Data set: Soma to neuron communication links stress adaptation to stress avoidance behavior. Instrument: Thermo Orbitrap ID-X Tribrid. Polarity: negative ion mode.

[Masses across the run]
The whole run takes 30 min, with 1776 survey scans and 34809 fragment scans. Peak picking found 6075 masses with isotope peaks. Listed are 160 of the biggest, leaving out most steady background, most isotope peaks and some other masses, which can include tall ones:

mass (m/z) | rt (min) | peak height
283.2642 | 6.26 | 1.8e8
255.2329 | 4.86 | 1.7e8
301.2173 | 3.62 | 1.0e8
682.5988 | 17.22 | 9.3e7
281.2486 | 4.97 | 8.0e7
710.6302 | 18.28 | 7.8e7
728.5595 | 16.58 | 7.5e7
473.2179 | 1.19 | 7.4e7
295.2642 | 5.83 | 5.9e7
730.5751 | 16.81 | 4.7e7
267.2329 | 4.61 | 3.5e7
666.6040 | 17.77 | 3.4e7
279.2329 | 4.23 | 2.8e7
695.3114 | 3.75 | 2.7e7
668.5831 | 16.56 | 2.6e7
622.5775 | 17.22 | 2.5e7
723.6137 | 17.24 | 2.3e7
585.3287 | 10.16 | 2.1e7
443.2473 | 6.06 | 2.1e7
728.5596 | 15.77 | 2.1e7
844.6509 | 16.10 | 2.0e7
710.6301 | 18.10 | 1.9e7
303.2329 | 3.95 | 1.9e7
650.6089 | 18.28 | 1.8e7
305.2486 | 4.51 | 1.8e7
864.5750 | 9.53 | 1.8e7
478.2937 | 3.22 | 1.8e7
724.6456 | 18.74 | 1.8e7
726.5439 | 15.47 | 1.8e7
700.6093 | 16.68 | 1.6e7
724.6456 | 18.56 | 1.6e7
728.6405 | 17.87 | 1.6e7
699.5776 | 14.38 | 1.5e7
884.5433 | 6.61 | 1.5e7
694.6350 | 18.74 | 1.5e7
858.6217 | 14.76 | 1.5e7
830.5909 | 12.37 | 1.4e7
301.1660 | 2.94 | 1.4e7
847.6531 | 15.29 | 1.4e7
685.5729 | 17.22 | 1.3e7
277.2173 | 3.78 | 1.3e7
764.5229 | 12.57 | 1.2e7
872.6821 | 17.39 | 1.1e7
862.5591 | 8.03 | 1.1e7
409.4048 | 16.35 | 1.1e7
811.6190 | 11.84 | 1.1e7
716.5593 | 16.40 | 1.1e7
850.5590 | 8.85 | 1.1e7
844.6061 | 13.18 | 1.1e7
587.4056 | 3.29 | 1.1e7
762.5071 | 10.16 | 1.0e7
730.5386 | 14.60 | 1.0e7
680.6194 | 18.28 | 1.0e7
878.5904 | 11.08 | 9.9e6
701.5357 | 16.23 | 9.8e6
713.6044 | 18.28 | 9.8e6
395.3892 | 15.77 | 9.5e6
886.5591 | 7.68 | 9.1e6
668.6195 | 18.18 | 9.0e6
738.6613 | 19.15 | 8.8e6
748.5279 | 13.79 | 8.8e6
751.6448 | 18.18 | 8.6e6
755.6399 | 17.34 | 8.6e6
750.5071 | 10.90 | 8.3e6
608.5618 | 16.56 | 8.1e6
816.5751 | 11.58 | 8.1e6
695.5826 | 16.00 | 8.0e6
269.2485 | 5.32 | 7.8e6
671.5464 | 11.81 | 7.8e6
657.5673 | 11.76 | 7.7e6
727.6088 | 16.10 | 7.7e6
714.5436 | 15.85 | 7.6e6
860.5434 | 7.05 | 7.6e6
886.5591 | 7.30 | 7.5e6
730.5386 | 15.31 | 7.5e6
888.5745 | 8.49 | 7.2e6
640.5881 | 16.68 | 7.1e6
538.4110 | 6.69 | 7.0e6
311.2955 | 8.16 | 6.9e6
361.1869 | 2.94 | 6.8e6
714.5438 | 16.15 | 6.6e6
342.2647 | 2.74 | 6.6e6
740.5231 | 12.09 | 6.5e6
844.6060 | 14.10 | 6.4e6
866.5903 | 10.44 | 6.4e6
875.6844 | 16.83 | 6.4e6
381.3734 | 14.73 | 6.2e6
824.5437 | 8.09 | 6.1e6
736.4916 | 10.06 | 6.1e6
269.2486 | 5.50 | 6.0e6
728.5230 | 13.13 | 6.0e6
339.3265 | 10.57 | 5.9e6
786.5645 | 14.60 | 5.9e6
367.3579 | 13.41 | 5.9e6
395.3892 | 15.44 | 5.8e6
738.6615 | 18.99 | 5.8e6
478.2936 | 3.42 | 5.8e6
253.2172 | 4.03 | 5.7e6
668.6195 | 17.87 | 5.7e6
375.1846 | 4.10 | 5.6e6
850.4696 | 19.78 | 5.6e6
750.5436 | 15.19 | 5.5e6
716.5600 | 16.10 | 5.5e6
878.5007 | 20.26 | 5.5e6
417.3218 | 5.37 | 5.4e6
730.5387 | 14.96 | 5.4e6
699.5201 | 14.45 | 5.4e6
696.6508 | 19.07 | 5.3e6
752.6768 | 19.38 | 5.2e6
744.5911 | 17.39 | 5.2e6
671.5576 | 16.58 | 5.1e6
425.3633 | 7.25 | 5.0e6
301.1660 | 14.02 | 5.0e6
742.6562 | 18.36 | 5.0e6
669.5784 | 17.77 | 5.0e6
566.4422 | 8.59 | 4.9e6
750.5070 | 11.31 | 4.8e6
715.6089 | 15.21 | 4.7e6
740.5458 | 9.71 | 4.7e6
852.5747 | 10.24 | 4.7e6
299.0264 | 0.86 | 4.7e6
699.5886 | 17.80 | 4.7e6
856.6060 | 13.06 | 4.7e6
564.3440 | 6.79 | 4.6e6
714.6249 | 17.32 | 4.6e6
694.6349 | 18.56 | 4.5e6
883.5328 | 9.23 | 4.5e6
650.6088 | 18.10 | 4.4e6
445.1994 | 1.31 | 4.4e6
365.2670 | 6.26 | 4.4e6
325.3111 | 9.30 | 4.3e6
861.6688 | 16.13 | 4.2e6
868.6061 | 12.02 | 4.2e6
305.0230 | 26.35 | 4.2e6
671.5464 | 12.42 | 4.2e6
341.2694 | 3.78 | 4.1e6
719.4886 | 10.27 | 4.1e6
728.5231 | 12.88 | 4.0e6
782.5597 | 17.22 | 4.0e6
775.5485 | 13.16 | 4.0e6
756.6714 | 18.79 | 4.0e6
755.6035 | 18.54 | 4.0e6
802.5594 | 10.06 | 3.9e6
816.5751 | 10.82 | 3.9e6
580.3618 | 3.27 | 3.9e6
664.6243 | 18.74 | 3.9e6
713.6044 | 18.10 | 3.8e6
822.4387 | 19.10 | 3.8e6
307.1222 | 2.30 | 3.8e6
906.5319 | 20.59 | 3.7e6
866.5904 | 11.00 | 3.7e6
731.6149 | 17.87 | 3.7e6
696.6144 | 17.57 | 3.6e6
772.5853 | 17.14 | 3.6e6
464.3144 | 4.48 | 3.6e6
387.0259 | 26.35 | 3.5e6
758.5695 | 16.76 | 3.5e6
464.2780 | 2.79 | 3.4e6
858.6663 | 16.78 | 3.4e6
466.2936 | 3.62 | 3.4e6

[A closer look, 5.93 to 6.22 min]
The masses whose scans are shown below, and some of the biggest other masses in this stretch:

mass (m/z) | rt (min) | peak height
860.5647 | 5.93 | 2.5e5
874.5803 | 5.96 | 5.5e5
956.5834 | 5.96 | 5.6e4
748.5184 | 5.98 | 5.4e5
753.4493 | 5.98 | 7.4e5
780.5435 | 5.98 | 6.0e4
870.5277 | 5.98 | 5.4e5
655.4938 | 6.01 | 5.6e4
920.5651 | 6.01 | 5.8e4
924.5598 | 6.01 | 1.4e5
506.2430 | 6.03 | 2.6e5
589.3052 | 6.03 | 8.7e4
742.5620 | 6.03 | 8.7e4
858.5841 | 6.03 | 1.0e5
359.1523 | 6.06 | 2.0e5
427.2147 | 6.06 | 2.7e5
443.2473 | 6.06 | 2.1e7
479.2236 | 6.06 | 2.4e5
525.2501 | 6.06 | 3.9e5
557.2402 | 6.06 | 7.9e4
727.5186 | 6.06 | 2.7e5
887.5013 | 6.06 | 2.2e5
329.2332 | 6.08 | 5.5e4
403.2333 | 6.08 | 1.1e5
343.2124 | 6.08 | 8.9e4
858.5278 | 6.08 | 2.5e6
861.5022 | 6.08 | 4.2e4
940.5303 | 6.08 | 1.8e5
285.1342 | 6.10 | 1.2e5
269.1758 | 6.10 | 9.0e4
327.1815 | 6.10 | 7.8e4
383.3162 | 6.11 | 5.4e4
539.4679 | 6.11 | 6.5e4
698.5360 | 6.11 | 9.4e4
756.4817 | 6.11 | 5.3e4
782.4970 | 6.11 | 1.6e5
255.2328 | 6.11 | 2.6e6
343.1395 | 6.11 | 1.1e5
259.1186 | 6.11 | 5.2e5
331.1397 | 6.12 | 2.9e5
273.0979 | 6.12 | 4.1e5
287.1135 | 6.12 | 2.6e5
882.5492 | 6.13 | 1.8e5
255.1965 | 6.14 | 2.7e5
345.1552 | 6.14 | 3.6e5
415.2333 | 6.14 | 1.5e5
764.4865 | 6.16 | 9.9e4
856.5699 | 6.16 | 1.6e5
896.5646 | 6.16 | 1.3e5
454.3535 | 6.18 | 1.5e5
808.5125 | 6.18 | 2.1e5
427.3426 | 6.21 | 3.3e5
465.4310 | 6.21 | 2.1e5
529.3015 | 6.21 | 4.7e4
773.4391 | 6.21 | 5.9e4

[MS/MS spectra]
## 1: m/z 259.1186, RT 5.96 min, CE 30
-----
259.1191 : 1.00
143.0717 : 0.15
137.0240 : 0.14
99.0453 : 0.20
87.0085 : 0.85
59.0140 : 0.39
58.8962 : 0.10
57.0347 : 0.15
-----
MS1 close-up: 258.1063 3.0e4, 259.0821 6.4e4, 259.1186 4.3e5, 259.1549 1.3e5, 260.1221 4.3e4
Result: The ion is C12H19O6-. Confidence 1.00.
Peaks: m/z 57.0347 C3H5O- | m/z 59.0140 C2H3O2- | m/z 87.0085 C3H3O3- | m/z 99.0453 C5H7O2- | m/z 137.0240 C7H5O3- | m/z 143.0717 C7H11O3- | m/z 259.1191 precursor

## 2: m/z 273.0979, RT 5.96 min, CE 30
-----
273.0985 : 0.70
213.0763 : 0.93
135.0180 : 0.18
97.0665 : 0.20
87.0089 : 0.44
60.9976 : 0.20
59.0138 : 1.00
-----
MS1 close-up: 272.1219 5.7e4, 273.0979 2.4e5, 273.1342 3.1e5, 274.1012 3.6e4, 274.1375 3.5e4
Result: The ion is C12H17O7-. Confidence 0.99.
Peaks: m/z 59.0138 C2H3O2- | m/z 87.0089 C3H3O3- | m/z 97.0665 C6H9O- | m/z 213.0763 C10H13O5- loss of C2H4O2 | m/z 273.0985 precursor

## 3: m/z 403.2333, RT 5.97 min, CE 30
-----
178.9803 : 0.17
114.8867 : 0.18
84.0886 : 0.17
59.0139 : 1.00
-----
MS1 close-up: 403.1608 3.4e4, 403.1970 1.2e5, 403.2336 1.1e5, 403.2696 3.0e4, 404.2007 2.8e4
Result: The ion is C20H35O8-. Confidence 0.91.
Peaks: m/z 59.0139 C2H3O2-

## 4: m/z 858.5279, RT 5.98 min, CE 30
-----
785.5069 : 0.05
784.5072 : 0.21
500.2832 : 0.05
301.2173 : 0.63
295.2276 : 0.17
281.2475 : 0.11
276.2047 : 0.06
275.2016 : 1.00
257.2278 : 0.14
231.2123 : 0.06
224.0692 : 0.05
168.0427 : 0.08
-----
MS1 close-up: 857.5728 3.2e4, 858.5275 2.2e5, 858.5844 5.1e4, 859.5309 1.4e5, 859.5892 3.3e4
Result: Lipid PC 38:9 (C46H74NO8P, [M+CH3COO]-); chains and positions are not fixed. Confidence 0.95.
Peaks: m/z 168.0427 C4H11NO4P- | m/z 224.0692 C7H15NO5P- | m/z 231.2123 C17H27- | m/z 257.2278 C19H29- | m/z 275.2016 C18H27O2- | m/z 295.2276 C18H31O3- | m/z 301.2173 C20H29O2-

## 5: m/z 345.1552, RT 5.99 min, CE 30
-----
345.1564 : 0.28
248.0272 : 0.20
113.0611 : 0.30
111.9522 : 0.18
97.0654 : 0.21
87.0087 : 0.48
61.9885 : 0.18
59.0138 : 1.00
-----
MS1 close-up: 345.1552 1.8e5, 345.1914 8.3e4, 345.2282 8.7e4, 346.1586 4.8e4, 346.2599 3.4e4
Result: The ion is C16H25O8-. Confidence 0.97.
Peaks: m/z 59.0138 C2H3O2- | m/z 87.0087 C3H3O3- | m/z 97.0654 C6H9O- | m/z 113.0611 C6H9O2- | m/z 345.1564 precursor

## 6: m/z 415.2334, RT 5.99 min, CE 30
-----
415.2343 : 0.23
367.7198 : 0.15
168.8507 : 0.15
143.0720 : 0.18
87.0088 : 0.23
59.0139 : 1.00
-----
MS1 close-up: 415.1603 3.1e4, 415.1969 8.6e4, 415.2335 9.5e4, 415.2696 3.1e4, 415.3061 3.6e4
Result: The ion is C21H35O8-. Confidence 0.92.
Peaks: m/z 59.0139 C2H3O2- | m/z 87.0088 C3H3O3- | m/z 143.0720 C7H11O3- | m/z 415.2343 precursor

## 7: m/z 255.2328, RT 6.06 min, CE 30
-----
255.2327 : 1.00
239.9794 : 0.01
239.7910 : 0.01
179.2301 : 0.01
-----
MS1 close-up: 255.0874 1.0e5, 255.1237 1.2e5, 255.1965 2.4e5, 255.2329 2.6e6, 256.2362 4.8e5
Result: Ion formula probably C16H31O2-. This scan alone may not settle the call.

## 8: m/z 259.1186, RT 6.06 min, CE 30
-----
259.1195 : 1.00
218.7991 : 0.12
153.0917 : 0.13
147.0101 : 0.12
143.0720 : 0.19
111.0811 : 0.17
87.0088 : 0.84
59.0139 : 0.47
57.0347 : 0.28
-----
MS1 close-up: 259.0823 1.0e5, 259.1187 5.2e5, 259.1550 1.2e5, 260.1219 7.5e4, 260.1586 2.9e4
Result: The ion is C12H19O6-. Confidence 1.00.
Peaks: m/z 57.0347 C3H5O- | m/z 59.0139 C2H3O2- | m/z 87.0088 C3H3O3- | m/z 111.0811 C7H11O- | m/z 143.0720 C7H11O3- | m/z 153.0917 C9H13O2- | m/z 259.1195 precursor

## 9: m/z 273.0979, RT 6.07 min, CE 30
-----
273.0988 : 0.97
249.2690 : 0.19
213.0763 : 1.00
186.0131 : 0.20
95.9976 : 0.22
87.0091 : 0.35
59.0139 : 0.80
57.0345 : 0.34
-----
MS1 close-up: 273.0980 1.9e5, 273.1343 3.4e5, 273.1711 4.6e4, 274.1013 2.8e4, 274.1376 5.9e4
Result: The ion is C12H17O7-. Confidence 0.99.
Peaks: m/z 57.0345 C3H5O- | m/z 59.0139 C2H3O2- | m/z 87.0091 C3H3O3- | m/z 213.0763 C10H13O5- loss of C2H4O2 | m/z 273.0988 precursor

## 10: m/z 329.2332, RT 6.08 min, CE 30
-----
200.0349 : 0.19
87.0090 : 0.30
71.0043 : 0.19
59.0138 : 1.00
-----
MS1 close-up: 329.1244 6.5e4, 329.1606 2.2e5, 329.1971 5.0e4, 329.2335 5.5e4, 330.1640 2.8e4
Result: The ion is C18H33O5-. Confidence 0.90.
Peaks: m/z 59.0138 C2H3O2- | m/z 87.0090 C3H3O3-

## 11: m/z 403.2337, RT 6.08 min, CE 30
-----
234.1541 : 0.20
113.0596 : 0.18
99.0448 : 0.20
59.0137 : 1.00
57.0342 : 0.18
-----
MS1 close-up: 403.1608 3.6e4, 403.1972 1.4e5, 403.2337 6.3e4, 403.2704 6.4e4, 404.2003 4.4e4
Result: The ion is C20H35O8-. Confidence 0.99.
Peaks: m/z 57.0342 C3H5O- | m/z 59.0137 C2H3O2- | m/z 99.0448 C5H7O2-

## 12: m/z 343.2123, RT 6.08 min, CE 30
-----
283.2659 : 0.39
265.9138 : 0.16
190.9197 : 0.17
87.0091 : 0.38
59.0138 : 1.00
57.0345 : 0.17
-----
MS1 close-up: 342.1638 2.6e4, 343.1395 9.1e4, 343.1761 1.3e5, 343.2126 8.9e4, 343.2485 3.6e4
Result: The ion is C18H31O6-. Confidence 0.98.
Peaks: m/z 57.0345 C3H5O- | m/z 59.0138 C2H3O2- | m/z 87.0091 C3H3O3-

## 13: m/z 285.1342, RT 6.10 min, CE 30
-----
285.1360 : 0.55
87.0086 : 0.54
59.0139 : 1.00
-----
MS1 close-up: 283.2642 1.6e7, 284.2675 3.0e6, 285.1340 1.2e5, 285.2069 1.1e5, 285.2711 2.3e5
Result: The ion is C14H21O6-. Confidence 0.98.
Peaks: m/z 59.0139 C2H3O2- | m/z 87.0086 C3H3O3- | m/z 285.1360 precursor

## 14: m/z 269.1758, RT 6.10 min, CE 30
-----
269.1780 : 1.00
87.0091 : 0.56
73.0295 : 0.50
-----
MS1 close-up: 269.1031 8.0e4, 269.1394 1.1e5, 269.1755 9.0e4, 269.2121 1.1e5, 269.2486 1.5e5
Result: Ion formula probably C15H25O4-. This scan alone may not settle the call. Confidence 0.89. The spectrum may be mixed.
Peaks: m/z 73.0295 C3H5O2- | m/z 87.0091 C3H3O3- | m/z 269.1780 precursor

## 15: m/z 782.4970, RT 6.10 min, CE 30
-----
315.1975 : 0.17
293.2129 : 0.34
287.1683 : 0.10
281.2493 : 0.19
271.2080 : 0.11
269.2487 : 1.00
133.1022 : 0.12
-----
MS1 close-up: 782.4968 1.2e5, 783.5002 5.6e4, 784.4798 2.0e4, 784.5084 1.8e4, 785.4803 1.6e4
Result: Ion formula probably C42H73NO10P-. Confidence 0.79. Class: Glycerophospholipids. This scan alone may not settle the call.
Peaks: m/z 133.1022 C10H13- | m/z 269.2487 C17H33O2- | m/z 281.2493 C18H33O2- | m/z 287.1683 C21H21N-• | m/z 293.2129 C18H29O3- | m/z 315.1975 C20H27O3-
Structure candidates for C42H74NO10P [M-H]-, most likely first: 7% CCCCCCCCCCCCCCCCC(=O)OCC(COP(=O)(O)OCCN)OC(=O)CCCC=CCC1C=CC(=O)C1C=CC(O)CCCCC (in silico) | 7% CCCCCCCCCCCCCCCCC(=O)OC(COC(=O)CCCC=CCC1C=CC(=O)C1C=CC(O)CCCCC)COP(=O)(O)OCCN (in silico) | 86% other

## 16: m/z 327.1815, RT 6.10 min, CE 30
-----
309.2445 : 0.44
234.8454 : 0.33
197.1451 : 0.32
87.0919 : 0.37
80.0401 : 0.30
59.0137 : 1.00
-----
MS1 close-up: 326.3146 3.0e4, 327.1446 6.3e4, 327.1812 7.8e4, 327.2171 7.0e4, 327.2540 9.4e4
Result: Ion formula probably C17H27O6-. This scan alone may not settle the call. The spectrum may be mixed.

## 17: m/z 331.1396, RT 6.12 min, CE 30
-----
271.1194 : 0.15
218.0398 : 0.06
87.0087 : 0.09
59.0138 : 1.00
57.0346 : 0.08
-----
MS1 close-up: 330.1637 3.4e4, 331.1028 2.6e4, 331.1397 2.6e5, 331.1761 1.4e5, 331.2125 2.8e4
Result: The ion is C15H23O8-. Confidence 0.99.
Peaks: m/z 57.0346 C3H5O- | m/z 59.0138 C2H3O2- | m/z 87.0087 C3H3O3- | m/z 271.1194 C13H19O6- loss of C2H4O2

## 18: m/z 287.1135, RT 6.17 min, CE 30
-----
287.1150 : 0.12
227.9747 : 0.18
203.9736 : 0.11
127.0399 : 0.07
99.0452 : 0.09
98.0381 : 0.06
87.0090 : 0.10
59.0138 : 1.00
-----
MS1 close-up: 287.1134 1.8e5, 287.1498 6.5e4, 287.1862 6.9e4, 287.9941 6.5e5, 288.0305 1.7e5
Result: Ion formula probably C13H19O7-. Confidence 0.56.
Peaks: m/z 59.0138 C2H3O2- | m/z 87.0090 C3H3O3- | m/z 99.0452 C5H7O2- | m/z 127.0399 C6H7O3- | m/z 287.1150 precursor

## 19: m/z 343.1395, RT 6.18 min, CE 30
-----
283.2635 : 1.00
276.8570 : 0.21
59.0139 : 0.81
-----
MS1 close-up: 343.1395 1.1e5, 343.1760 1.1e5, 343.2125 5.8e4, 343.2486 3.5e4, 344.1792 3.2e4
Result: Ion formula probably C16H23O8-. This scan alone may not settle the call. Much of the strong signal is not assigned to this ion. The spectrum may be mixed.

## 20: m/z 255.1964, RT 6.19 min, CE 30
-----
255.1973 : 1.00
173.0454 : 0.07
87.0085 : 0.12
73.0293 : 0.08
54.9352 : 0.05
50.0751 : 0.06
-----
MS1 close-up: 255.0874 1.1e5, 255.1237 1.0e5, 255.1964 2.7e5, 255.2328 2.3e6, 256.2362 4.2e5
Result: Ion formula probably C15H27O3-. Confidence 0.85. The spectrum may be mixed.
Peaks: m/z 73.0293 C3H5O2- | m/z 87.0085 C3H3O3- | m/z 255.1973 precursor

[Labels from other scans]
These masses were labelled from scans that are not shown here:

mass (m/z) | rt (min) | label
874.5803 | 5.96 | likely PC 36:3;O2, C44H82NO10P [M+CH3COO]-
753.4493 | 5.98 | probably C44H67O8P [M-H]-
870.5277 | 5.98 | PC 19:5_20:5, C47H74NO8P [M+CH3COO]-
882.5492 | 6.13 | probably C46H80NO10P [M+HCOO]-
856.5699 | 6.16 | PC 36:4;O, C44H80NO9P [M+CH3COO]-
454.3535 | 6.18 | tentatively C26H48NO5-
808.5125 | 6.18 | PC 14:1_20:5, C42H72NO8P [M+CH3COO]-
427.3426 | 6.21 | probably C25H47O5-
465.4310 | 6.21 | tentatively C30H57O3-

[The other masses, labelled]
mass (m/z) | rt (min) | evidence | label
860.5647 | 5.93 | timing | probably [M+HCOO]- of the molecule that gives 874.5803 (likely PC 36:3;O2)
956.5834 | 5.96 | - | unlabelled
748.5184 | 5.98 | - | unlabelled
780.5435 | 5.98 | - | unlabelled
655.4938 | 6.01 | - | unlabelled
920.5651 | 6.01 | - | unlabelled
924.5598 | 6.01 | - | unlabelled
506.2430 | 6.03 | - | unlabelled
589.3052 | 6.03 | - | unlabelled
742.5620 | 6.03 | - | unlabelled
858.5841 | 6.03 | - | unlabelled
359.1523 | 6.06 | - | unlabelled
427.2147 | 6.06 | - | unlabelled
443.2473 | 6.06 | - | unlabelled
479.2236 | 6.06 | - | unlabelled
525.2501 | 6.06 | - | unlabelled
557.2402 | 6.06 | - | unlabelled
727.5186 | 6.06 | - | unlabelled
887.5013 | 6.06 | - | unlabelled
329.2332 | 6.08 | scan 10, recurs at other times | C18H33O5- (perhaps background, or a peak's tail)
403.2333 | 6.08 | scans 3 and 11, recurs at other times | C20H35O8- (perhaps background, or a peak's tail)
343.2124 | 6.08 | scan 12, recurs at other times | C18H31O6- (perhaps background, or a peak's tail)
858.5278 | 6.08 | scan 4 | PC 38:9, C46H74NO8P [M+CH3COO]-
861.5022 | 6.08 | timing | probably [M+NO3]- of the molecule that gives 858.5278 (PC 38:9)
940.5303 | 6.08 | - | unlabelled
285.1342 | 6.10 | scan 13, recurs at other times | C14H21O6- (perhaps background, or a peak's tail)
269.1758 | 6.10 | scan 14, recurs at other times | tentatively C15H25O4- (the spectrum may be mixed) (perhaps background, or a peak's tail)
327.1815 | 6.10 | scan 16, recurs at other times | tentatively C17H27O6- (the spectrum may be mixed) (perhaps background, or a peak's tail)
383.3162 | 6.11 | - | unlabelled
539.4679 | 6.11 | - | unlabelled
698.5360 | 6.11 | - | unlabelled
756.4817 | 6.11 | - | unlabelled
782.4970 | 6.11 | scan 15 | tentatively C42H73NO10P-
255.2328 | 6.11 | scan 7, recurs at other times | tentatively C16H31O2- (perhaps background, or a peak's tail)
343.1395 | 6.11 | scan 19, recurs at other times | tentatively C16H23O8- (the spectrum may be mixed) (perhaps background, or a peak's tail)
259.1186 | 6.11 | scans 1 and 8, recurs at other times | C12H19O6- (perhaps background, or a peak's tail)
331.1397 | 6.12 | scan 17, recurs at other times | C15H23O8- (perhaps background, or a peak's tail)
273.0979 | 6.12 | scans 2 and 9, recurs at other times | C12H17O7- (perhaps background, or a peak's tail)
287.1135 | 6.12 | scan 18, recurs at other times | tentatively C13H19O7- (perhaps background, or a peak's tail)
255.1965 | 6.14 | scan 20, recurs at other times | tentatively C15H27O3- (the spectrum may be mixed) (perhaps background, or a peak's tail)
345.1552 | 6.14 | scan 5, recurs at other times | C16H25O8- (perhaps background, or a peak's tail)
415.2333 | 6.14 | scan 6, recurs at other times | C21H35O8- (perhaps background, or a peak's tail)
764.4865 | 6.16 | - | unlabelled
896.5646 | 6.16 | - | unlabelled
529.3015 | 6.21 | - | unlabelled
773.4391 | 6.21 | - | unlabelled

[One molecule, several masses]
- At 5.96 min, 2 masses probably come from one molecule, likely PC 36:3;O2 (C44H82NO10P): 874.5803 [M+CH3COO]- and 860.5647 [M+HCOO]-.
- At 6.08 min, 2 masses probably come from one molecule, PC 38:9 (C46H74NO8P): 858.5278 [M+CH3COO]- and 861.5022 [M+NO3]-.